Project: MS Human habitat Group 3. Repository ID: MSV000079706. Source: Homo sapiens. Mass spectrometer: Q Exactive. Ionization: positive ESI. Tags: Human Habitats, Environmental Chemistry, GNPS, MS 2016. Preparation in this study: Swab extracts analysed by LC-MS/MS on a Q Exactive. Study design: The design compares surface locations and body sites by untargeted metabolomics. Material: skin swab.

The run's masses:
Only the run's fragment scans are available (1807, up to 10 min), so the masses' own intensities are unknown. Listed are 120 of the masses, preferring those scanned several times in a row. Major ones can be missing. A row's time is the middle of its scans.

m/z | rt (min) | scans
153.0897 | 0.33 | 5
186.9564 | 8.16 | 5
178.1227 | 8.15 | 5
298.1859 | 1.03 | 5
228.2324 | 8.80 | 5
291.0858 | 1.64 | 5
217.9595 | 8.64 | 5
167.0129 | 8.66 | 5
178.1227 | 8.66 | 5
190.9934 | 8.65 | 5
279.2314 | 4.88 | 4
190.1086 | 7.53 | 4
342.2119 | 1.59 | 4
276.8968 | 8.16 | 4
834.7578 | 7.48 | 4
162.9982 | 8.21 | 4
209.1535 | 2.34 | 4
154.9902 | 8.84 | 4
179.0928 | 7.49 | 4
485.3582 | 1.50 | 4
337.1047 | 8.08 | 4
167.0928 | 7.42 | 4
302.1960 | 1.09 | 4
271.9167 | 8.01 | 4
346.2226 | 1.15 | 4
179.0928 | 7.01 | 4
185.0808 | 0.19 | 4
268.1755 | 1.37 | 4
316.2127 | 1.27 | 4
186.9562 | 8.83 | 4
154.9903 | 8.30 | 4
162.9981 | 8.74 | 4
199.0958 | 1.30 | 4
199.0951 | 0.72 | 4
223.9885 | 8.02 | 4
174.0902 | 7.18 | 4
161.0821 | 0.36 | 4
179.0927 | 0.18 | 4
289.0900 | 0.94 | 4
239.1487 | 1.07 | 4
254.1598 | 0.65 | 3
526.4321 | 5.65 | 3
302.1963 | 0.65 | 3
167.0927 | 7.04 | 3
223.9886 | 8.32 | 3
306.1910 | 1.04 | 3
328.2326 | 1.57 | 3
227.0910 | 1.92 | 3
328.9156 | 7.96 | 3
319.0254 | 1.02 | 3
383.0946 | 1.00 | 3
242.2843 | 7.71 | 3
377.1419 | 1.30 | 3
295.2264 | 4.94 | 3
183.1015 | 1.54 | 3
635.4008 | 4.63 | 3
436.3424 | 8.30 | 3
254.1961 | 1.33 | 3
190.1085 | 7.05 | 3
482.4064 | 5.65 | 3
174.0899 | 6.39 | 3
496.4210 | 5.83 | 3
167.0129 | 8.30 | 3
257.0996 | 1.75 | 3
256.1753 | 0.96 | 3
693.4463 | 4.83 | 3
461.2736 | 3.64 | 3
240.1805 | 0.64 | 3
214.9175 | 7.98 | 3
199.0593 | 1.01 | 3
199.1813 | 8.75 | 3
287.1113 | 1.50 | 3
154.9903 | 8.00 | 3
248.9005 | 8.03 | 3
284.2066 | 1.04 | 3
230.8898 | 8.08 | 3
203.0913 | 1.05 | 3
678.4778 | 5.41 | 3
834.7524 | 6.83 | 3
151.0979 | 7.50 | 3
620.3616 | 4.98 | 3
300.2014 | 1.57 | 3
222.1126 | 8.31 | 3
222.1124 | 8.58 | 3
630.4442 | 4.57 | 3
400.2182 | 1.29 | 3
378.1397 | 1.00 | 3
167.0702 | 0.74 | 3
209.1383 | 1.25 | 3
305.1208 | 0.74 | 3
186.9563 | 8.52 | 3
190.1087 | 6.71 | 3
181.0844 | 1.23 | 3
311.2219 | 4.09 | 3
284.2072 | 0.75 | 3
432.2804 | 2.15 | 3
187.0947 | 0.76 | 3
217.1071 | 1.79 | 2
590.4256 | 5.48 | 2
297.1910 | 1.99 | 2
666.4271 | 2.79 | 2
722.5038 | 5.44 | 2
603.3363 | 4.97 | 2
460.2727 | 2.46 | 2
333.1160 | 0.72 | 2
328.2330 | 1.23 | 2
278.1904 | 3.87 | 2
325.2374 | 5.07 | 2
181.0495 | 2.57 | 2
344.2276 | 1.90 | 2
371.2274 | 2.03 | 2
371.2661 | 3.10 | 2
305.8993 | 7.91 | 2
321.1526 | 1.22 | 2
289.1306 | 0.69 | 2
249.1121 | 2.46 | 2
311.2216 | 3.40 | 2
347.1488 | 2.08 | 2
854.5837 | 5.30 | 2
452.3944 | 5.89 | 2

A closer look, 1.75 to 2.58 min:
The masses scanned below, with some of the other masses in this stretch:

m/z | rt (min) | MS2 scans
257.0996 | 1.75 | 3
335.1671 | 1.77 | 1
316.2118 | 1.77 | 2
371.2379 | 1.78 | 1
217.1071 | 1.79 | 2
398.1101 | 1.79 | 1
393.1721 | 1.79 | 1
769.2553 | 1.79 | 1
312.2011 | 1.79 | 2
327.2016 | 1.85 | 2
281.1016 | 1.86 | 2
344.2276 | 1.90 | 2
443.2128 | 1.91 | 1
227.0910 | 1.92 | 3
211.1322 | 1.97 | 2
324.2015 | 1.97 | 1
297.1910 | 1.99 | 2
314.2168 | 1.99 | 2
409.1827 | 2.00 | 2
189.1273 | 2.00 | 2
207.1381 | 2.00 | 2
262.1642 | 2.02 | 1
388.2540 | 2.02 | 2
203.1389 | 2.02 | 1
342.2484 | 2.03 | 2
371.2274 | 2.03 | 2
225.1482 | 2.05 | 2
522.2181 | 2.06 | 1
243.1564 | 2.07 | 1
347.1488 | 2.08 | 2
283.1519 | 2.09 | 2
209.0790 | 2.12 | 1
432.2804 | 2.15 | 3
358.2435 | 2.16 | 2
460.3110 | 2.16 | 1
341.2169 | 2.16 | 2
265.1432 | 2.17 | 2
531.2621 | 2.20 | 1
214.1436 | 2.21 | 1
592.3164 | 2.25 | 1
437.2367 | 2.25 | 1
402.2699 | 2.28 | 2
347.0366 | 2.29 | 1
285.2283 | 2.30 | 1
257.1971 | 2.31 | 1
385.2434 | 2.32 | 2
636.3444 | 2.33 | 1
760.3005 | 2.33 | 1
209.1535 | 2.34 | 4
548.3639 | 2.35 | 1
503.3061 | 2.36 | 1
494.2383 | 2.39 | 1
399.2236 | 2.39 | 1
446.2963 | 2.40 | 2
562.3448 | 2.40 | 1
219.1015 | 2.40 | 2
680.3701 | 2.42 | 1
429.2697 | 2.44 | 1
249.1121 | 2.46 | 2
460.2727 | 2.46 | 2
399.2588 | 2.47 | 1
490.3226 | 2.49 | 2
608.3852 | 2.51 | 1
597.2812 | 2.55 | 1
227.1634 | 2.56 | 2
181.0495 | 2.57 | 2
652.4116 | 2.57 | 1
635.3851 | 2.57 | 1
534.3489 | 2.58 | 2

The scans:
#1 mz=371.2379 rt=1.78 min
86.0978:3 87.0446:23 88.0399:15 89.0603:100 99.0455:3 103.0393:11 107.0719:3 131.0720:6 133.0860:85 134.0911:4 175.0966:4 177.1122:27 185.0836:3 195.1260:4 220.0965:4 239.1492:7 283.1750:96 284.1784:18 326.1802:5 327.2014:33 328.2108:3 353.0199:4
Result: C15H35N2O8+; most likely C15H31NO8 as [M+NH4]+. No structure assigned. Estimated probability 0.88.
Chance of each structure for C15H31NO8 [M+NH4]+:
CC(N)C(=O)OCCOCCOCCOCCOCCOCCO (in silico) (0.07)
CCNC(=O)OCCOCCOCCOCCOCCOCCO (in silico) (0.06)
other (0.87)
Assigned peaks:
87.0446 C4H7O2+
88.0399 C3H6NO2+
89.0603 C4H9O2+
103.0393 C4H7O3+
175.0966 C8H15O4+
239.1492 C10H23O6+ loss of C5H12N2O2
283.1750 C12H27O7+ loss of C3H8N2O
327.2014 C14H31O8+ loss of CH4N2

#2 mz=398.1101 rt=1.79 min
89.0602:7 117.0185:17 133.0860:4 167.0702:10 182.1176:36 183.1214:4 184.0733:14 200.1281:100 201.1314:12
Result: Formula candidates: C14H24NO10S+ 0.12. By mass alone: 117.0185 C4H5O4+, 89.0602 C4H9O2+.

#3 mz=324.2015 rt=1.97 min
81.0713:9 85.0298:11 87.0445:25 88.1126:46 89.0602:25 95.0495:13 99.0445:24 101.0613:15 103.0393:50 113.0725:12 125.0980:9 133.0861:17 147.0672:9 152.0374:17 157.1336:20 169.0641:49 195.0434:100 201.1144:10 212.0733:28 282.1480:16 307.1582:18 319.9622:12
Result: By mass alone: 103.0393 C4H7O3+, 99.0445 C5H7O2+, 95.0495 C6H7O+, 89.0602 C4H9O2+, 88.1126 C5H14N+, 87.0445 C4H7O2+. Possible markers: 89.0602 (polyethylene glycol unit).

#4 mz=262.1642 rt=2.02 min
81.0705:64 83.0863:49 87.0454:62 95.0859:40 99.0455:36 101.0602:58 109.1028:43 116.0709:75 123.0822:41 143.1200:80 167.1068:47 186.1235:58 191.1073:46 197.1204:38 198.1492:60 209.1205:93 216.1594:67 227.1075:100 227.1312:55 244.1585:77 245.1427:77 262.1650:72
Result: Ion formula probably C12H24NO5+. This scan alone may not settle the call. Some main peaks are unassigned, so the spectrum may be mixed.

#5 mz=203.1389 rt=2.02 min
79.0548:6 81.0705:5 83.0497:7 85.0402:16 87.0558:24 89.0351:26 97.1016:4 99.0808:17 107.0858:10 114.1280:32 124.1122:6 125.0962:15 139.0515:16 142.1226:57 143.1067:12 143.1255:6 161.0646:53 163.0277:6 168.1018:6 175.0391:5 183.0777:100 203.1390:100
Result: Composition C9H19N2O3+; not identified further. Estimated probability 0.99.
Assigned peaks:
79.0548 C6H7+
81.0705 C6H9+ loss of C3H10N2O3
83.0497 C5H7O+ loss of C4H12N2O2
85.0402 C3H5N2O+ loss of C6H14O2
87.0558 C3H7N2O+ loss of C6H12O2
89.0351 C2H5N2O2+ loss of C7H14O
97.1016 C7H13+ loss of C2H6N2O3
99.0808 C6H11O+ loss of C3H8N2O2
107.0858 C8H11+
114.1280 C7H16N+ loss of C2H3NO3
124.1122 C8H14N+ loss of CH5NO3
125.0962 C8H13O+ loss of CH6N2O2
142.1226 C8H16NO+ loss of CH3NO2
143.1067 C8H15O2+ loss of CH4N2O
168.1018 C9H14NO2+ loss of H2O + NH3
203.1390 C9H19N2O3+ precursor

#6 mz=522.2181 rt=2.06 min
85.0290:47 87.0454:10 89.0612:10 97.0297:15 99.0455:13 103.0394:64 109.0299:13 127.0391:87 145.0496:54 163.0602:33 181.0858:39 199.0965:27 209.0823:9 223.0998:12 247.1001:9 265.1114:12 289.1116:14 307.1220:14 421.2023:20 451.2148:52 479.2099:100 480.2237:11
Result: C22H36NO13+; most likely C22H32O13 as [M+NH4]+. No structure assigned. Estimated probability 0.94.
Assigned peaks:
85.0290 C4H5O2+
103.0394 C4H7O3+
127.0391 C6H7O3+
145.0496 C6H9O4+
163.0602 C6H11O5+
181.0858 C10H13O3+
199.0965 C10H15O4+
223.0998 C15H13NO+•
265.1114 C17H15NO2+•

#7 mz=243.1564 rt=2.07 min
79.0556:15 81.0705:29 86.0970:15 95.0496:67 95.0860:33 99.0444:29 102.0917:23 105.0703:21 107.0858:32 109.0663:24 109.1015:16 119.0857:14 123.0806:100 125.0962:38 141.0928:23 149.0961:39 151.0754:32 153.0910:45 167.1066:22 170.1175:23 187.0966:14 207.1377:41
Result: Not annotated.

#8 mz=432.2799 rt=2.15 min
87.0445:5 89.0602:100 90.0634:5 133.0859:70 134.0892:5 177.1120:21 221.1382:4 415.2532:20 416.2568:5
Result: Likely Nonaethylene glycol, OCCOCCOCCOCCOCCOCCOCCOCCOCCO (C18H38O10, [M+NH4]+). Estimated probability 0.88. Class: Organooxygen compounds.
Chance of each structure for C18H38O10 [M+NH4]+:
Nonaethylene glycol, OCCOCCOCCOCCOCCOCCOCCOCCOCCO (0.88)
other (0.12)
Assigned peaks:
87.0445 C4H7O2+
89.0602 C4H9O2+
415.2532 C18H39O10+ loss of NH3

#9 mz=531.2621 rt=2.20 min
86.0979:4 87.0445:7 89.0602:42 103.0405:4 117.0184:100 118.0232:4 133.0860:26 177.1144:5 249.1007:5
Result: By mass alone: 89.0602 C4H9O2+, 87.0445 C4H7O2+. Possible markers: 89.0602 (polyethylene glycol unit).

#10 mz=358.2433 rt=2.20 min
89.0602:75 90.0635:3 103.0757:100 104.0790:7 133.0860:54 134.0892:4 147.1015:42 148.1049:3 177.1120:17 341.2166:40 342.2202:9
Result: Likely COCCOCCOCCOCCOCCOCCOCCO (C15H32O8, [M+NH4]+). Estimated probability 0.76. Class: Organooxygen compounds.
Chance of each structure for C15H32O8 [M+NH4]+:
COCCOCCOCCOCCOCCOCCOCCO (0.76)
other (0.24)
Assigned peaks:
89.0602 C4H9O2+
103.0757 C5H11O2+
147.1015 C7H15O3+
341.2166 C15H33O8+ loss of NH3

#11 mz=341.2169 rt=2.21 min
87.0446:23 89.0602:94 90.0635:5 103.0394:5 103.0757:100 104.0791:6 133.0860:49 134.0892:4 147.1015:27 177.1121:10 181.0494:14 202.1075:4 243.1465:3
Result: Appears at about the same time as scan 10, and the two masses fit one molecule, C15H32O8, as [M+NH4]+ there and [M+H]+ here. Tentatively COCCOCCOCCOCCOCCOCCOCCO (C15H32O8, [M+H]+). Estimated probability 0.69. Class: Organooxygen compounds.
Chance of each structure for C15H32O8 [M+H]+:
COCCOCCOCCOCCOCCOCCOCCO (0.69)
other (0.31)
Assigned peaks:
87.0446 C4H7O2+
89.0602 C4H9O2+
103.0394 C4H7O3+
103.0757 C5H11O2+
147.1015 C7H15O3+ loss of C8H18O5

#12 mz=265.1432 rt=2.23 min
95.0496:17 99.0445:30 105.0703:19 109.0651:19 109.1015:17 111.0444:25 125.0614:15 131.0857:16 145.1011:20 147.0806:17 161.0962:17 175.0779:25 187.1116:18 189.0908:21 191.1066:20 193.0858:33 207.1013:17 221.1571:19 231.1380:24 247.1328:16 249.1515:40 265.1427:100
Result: C15H21O4+; most likely C15H20O4 as [M+H]+. No structure assigned. Estimated probability 0.83.
Assigned peaks:
95.0496 C6H7O+ loss of C9H14O3
99.0445 C5H7O2+ loss of C10H14O2
105.0703 C8H9+ loss of C7H12O4
109.0651 C7H9O+ loss of C8H12O3
109.1015 C8H13+ loss of C7H8O4
111.0444 C6H7O2+ loss of C9H14O2
131.0857 C10H11+ loss of C5H10O4
145.1011 C11H13+ loss of C4H8O4
147.0806 C10H11O+ loss of C5H10O3
161.0962 C11H13O+ loss of C4H8O3
187.1116 C13H15O+ loss of C2H6O3
189.0908 C12H13O2+ loss of C3H8O2
191.1066 C12H15O2+ loss of C3H6O2
193.0858 C11H13O3+ loss of C4H8O
207.1013 C12H15O3+ loss of C3H6O
247.1328 C15H19O3+ loss of H2O
265.1427 C15H21O4+ precursor

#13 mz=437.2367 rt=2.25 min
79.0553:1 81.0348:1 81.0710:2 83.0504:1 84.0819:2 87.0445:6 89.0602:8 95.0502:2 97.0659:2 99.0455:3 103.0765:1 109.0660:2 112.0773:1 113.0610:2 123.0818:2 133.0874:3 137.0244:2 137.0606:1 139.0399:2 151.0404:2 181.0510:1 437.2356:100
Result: By mass alone: 139.0399 C7H7O3+, 137.0606 C8H9O2+, 89.0602 C4H9O2+, 87.0445 C4H7O2+. Possible markers: 89.0602 (polyethylene glycol unit).

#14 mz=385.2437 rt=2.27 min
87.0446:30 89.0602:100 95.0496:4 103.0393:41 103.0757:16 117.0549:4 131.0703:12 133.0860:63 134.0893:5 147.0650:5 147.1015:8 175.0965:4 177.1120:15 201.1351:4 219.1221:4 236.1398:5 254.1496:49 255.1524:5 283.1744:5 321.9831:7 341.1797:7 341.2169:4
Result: Tentatively COCCOCCOCCOCCOCCOCCOCCOCCO (C17H36O9, [M+H]+). Estimated probability 0.61. Class: Organooxygen compounds. This scan alone may not settle the call.
Chance of each structure for C17H36O9 [M+H]+:
COCCOCCOCCOCCOCCOCCOCCOCCO (0.61)
other (0.39)
Assigned peaks:
87.0446 C4H7O2+
89.0602 C4H9O2+
103.0393 C4H7O3+
103.0757 C5H11O2+
131.0703 C6H11O3+
147.0650 C6H11O4+
147.1015 C7H15O3+
175.0965 C8H15O4+

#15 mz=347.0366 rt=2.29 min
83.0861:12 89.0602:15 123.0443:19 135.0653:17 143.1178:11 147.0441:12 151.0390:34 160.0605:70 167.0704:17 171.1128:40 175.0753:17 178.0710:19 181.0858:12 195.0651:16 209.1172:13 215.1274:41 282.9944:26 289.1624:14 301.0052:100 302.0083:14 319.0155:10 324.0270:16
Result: Reads as calcium adduct ion (CaC14H15N2O4S+). Estimated probability 0.50.

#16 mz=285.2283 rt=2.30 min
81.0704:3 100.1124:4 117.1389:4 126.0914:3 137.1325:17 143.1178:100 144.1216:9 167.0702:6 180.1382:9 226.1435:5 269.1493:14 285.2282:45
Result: Possibly a dimer of the ion at 143.1178. Formula candidates: C14H29N4O2+ 0.21. By mass alone: 137.1325 C10H17+.

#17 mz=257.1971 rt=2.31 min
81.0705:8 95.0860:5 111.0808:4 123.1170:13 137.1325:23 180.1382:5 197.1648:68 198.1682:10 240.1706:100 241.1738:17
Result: Ion formula probably C12H25N4O2+. Estimated probability 0.72.
Assigned peaks:
81.0705 C6H9+ loss of C6H16N4O2
95.0860 C7H11+ loss of C5H14N4O2
111.0808 C7H11O+ loss of C5H14N4O
123.1170 C9H15+ loss of C3H10N4O2
137.1325 C10H17+ loss of C2H8N4O2
180.1382 C11H18NO+ loss of CH7N3O
197.1648 C11H21N2O+ loss of CH4N2O
240.1706 C12H22N3O2+ loss of NH3

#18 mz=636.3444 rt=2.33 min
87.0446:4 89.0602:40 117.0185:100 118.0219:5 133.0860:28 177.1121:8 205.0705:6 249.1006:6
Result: Formula candidates: C26H54NO16+ 0.43. By mass alone: 117.0185 C4H5O4+, 89.0602 C4H9O2+. Possible markers: 89.0602 (polyethylene glycol unit).

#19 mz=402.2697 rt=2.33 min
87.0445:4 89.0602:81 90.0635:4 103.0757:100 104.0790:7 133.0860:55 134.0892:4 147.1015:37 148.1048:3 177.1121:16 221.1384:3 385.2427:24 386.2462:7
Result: Elutes with scan 14, and the two masses fit one molecule, C17H36O9, as [M+H]+ there and [M+NH4]+ here. Likely COCCOCCOCCOCCOCCOCCOCCOCCO (C17H36O9, [M+NH4]+). Estimated probability 0.77. Class: Organooxygen compounds.
Chance of each structure for C17H36O9 [M+NH4]+:
COCCOCCOCCOCCOCCOCCOCCOCCO (0.77)
other (0.23)
Assigned peaks:
89.0602 C4H9O2+
103.0757 C5H11O2+
147.1015 C7H15O3+
385.2427 C17H37O9+ loss of NH3

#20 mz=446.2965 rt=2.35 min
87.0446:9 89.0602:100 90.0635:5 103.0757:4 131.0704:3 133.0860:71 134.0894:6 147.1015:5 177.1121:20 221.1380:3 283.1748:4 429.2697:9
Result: C19H44NO10+; most likely C19H40O10 as [M+NH4]+. No structure assigned. Estimated probability 0.99. Class: Organooxygen compounds.
Chance of each structure for C19H40O10 [M+NH4]+:
CC(O)COCCOCCOCCOCCOCCOCCOCCOCCO (0.27)
CC(CO)OCCOCCOCCOCCOCCOCCOCCOCCO (in silico) (0.09)
nonaethylene glycol monomethyl ether, COCCOCCOCCOCCOCCOCCOCCOCCOCCO (0.07)
OCCCOCCOCCOCCOCCOCCOCCOCCOCCO (in silico) (0.04)
other (0.53)
Assigned peaks:
87.0446 C4H7O2+
89.0602 C4H9O2+
103.0757 C5H11O2+
147.1015 C7H15O3+
429.2697 C19H41O10+ loss of NH3

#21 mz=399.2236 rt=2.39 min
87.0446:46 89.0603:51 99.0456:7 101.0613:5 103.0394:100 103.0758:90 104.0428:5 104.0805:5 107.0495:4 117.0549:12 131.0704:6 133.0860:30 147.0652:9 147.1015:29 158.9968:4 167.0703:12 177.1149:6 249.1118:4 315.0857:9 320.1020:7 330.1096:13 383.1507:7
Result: Formula candidates: C17H35O10+ 0.23; C18H31N4O6+ 0.19. By mass alone: 131.0704 C6H11O3+, 117.0549 C5H9O3+, 103.0758 C5H11O2+, 103.0394 C4H7O3+, 89.0603 C4H9O2+, 87.0446 C4H7O2+. Possible markers: 89.0603 (polyethylene glycol unit).

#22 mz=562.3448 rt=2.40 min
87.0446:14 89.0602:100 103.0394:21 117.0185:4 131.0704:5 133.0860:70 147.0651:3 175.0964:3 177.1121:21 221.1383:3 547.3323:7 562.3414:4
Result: C24H52NO13+; most likely C24H48O13 as [M+NH4]+. No structure assigned. Estimated probability 0.91.
Chance of each structure for C24H48O13 [M+NH4]+:
COC(=O)CCOCCOCCOCCOCCOCCOCCOCCOCCOCCOCCO (0.40)
O=C(O)CCCOCCOCCOCCOCCOCCOCCOCCOCCOCCOCCO (in silico) (0.04)
other (0.56)
Assigned peaks:
87.0446 C4H7O2+
89.0602 C4H9O2+
103.0394 C4H7O3+
117.0185 C4H5O4+
131.0704 C6H11O3+
562.3414 C24H52NO13+ precursor

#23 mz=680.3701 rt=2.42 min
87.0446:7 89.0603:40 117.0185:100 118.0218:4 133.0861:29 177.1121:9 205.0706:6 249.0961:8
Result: By mass alone: 117.0185 C4H5O4+, 89.0603 C4H9O2+, 87.0446 C4H7O2+. Possible markers: 89.0603 (polyethylene glycol unit).

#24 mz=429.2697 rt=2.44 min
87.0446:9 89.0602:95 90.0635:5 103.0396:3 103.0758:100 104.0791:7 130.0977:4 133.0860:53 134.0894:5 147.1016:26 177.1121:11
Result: Comes out with scan 20, and the two masses fit one molecule, C19H40O10, as [M+NH4]+ there and [M+H]+ here. Likely nonaethylene glycol monomethyl ether, COCCOCCOCCOCCOCCOCCOCCOCCOCCO (C19H40O10, [M+H]+). Estimated probability 0.76. Class: Organooxygen compounds.
Chance of each structure for C19H40O10 [M+H]+:
nonaethylene glycol monomethyl ether, COCCOCCOCCOCCOCCOCCOCCOCCOCCO (0.76)
other (0.24)
Assigned peaks:
87.0446 C4H7O2+
89.0602 C4H9O2+
103.0758 C5H11O2+
147.1016 C7H15O3+

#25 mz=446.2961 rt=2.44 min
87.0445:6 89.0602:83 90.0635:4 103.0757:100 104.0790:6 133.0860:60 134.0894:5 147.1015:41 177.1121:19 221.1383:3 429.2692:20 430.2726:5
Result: Elutes with scan 24, and together they fit one molecule, C19H40O10, as [M+H]+ there and [M+NH4]+ here. Likely nonaethylene glycol monomethyl ether, COCCOCCOCCOCCOCCOCCOCCOCCOCCO (C19H40O10, [M+NH4]+). Estimated probability 0.73. Class: Organooxygen compounds.
Chance of each structure for C19H40O10 [M+NH4]+:
nonaethylene glycol monomethyl ether, COCCOCCOCCOCCOCCOCCOCCOCCOCCO (0.73)
other (0.27)
Assigned peaks:
87.0445 C4H7O2+
89.0602 C4H9O2+
103.0757 C5H11O2+
147.1015 C7H15O3+
429.2692 C19H41O10+ loss of NH3

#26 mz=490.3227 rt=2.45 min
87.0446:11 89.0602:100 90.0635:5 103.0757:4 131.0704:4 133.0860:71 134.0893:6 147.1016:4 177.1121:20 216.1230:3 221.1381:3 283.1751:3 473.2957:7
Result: Ion formula probably C21H48NO11+. Estimated probability 0.61.
Chance of each structure for C21H44O11 [M+NH4]+:
COCCOCCOCCOCCOCCOCCOCCOCCOCCOCCO (0.37)
other (0.63)
Assigned peaks:
87.0446 C4H7O2+
89.0602 C4H9O2+
103.0757 C5H11O2+
147.1016 C7H15O3+
473.2957 C21H45O11+ loss of NH3

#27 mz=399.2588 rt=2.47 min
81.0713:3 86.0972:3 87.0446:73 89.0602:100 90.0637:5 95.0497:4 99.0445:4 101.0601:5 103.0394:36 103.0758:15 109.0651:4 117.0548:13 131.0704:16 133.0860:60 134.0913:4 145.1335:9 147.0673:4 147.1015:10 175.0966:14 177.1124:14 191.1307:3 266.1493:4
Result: C18H39O9+; most likely C18H38O9 as [M+H]+. No structure assigned. Estimated probability 0.88.
Assigned peaks:
87.0446 C4H7O2+
89.0602 C4H9O2+
95.0497 C6H7O+
99.0445 C5H7O2+
101.0601 C5H9O2+
103.0394 C4H7O3+
103.0758 C5H11O2+
117.0548 C5H9O3+
131.0704 C6H11O3+
147.1015 C7H15O3+
175.0966 C8H15O4+

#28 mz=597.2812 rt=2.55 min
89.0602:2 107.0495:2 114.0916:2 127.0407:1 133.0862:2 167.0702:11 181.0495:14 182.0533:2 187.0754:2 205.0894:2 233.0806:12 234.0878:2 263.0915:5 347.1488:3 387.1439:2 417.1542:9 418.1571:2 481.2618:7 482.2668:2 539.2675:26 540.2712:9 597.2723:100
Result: Formula candidates: C32H41N2O9+ 0.25. By mass alone: 114.0916 C6H12NO+, 107.0495 C7H7O+, 89.0602 C4H9O2+.

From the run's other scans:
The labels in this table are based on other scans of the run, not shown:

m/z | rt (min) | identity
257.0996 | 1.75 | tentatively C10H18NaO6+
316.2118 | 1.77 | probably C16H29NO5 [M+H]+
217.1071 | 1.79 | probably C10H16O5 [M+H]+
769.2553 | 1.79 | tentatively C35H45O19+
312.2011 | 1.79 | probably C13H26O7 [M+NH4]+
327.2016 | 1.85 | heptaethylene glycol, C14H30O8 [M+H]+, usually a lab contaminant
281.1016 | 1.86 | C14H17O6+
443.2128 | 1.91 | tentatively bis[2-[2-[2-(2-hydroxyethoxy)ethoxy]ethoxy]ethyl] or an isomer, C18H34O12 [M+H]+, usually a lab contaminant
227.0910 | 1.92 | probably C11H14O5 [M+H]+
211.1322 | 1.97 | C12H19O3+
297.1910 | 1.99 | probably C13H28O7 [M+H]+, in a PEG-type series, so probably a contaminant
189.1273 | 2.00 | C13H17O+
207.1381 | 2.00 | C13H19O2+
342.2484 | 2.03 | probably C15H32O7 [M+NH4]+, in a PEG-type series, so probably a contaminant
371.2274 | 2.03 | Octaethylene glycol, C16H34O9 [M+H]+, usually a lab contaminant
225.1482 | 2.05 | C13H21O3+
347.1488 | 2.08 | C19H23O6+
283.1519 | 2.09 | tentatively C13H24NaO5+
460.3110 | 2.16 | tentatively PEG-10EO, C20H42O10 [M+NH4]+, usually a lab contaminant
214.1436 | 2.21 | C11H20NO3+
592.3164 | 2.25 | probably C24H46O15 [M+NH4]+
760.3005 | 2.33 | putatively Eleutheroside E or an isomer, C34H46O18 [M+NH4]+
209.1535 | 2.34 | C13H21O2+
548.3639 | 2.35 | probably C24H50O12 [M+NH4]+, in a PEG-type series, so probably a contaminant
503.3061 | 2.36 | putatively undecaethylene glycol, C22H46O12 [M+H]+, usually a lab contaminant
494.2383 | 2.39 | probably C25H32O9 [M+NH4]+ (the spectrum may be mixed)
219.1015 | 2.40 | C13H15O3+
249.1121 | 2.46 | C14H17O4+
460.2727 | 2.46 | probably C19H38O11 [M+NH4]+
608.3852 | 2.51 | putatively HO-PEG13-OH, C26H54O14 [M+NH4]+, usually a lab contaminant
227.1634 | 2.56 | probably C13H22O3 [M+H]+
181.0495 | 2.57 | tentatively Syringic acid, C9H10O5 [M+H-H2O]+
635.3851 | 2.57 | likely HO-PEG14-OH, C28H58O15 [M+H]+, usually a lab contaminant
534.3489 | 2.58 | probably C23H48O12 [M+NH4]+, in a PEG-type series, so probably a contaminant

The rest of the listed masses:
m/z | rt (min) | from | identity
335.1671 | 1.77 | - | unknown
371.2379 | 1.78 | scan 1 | probably C15H31NO8 [M+NH4]+
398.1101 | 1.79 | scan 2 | unknown
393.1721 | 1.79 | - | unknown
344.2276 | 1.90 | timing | probably [M+NH4]+ of the molecule that gives 327.2016 (heptaethylene glycol), usually a lab contaminant
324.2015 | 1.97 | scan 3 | unknown
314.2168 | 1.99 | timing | probably [M+NH4]+ of the molecule that gives 297.1910 (C13H28O7), in a PEG-type series, so probably a contaminant
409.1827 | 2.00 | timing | probably [M+K]+ of the molecule that gives 371.2274 (Octaethylene glycol), usually a lab contaminant
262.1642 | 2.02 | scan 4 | tentatively C12H24NO5+ (the spectrum may be mixed)
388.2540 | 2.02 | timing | probably [M+NH4]+ of the molecule that gives 371.2274 (Octaethylene glycol), usually a lab contaminant
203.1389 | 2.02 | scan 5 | C9H19N2O3+
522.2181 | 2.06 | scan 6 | probably C22H32O13 [M+NH4]+
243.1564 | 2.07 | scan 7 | unknown
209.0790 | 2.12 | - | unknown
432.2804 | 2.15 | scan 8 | likely Nonaethylene glycol, C18H38O10 [M+NH4]+, usually a lab contaminant
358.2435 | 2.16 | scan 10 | likely COCCOCCOCCOCCOCCOCCOCCO, C15H32O8 [M+NH4]+, usually a lab contaminant
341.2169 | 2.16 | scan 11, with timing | probably [M+H]+ of the molecule that gives 358.2435 (likely COCCOCCOCCOCCOCCOCCOCCO), usually a lab contaminant
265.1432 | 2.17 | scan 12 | probably C15H20O4 [M+H]+
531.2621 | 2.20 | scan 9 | unknown
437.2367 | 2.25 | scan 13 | unknown
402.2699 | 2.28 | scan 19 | likely COCCOCCOCCOCCOCCOCCOCCOCCO, C17H36O9 [M+NH4]+, usually a lab contaminant
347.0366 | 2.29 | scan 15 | probably a calcium adduct ion
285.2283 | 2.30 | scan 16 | unknown
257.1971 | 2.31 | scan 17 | tentatively C12H25N4O2+
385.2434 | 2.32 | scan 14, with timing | probably [M+H]+ of the molecule that gives 402.2699 (likely COCCOCCOCCOCCOCCOCCOCCOCCO), usually a lab contaminant
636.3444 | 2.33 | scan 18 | unknown
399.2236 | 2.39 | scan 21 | unknown
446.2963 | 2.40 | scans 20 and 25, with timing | probably [M+NH4]+ of the molecule that gives 429.2697 (likely nonaethylene glycol monomethyl ether), usually a lab contaminant
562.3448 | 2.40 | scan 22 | probably C24H48O13 [M+NH4]+, in a PEG-type series, so probably a contaminant
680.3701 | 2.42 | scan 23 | unknown
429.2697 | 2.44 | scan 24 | likely nonaethylene glycol monomethyl ether, C19H40O10 [M+H]+, usually a lab contaminant
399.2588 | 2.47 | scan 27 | probably C18H38O9 [M+H]+
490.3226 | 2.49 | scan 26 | tentatively C21H48NO11+, in a PEG-type series, so probably a contaminant
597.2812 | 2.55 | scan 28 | unknown
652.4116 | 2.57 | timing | probably [M+NH4]+ of the molecule that gives 635.3851 (likely HO-PEG14-OH), usually a lab contaminant

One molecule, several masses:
- At 1.85 min, 2 masses probably come from one molecule, heptaethylene glycol (C14H30O8), usually a lab contaminant: 327.2016 [M+H]+ and 344.2276 [M+NH4]+.
- At 1.99 min, 2 masses probably come from one molecule, C13H28O7, in a PEG-type series, so probably a contaminant: 297.1910 [M+H]+ and 314.2168 [M+NH4]+.
- At 2.03 min, 3 masses probably come from one molecule, Octaethylene glycol (C16H34O9), usually a lab contaminant: 371.2274 [M+H]+, 388.2540 [M+NH4]+ and 409.1827 [M+K]+.
- At 2.16 min, 2 masses probably come from one molecule, likely COCCOCCOCCOCCOCCOCCOCCO (C15H32O8), usually a lab contaminant: 358.2435 [M+NH4]+ and 341.2169 [M+H]+.
- At 2.28 min, 2 masses probably come from one molecule, likely COCCOCCOCCOCCOCCOCCOCCOCCO (C17H36O9), usually a lab contaminant: 402.2699 [M+NH4]+ and 385.2434 [M+H]+.
- At 2.44 min, 2 masses probably come from one molecule, likely nonaethylene glycol monomethyl ether (C19H40O10), usually a lab contaminant: 429.2697 [M+H]+ and 446.2963 [M+NH4]+.
- At 2.57 min, 2 masses probably come from one molecule, likely HO-PEG14-OH (C28H58O15), usually a lab contaminant: 635.3851 [M+H]+ and 652.4116 [M+NH4]+.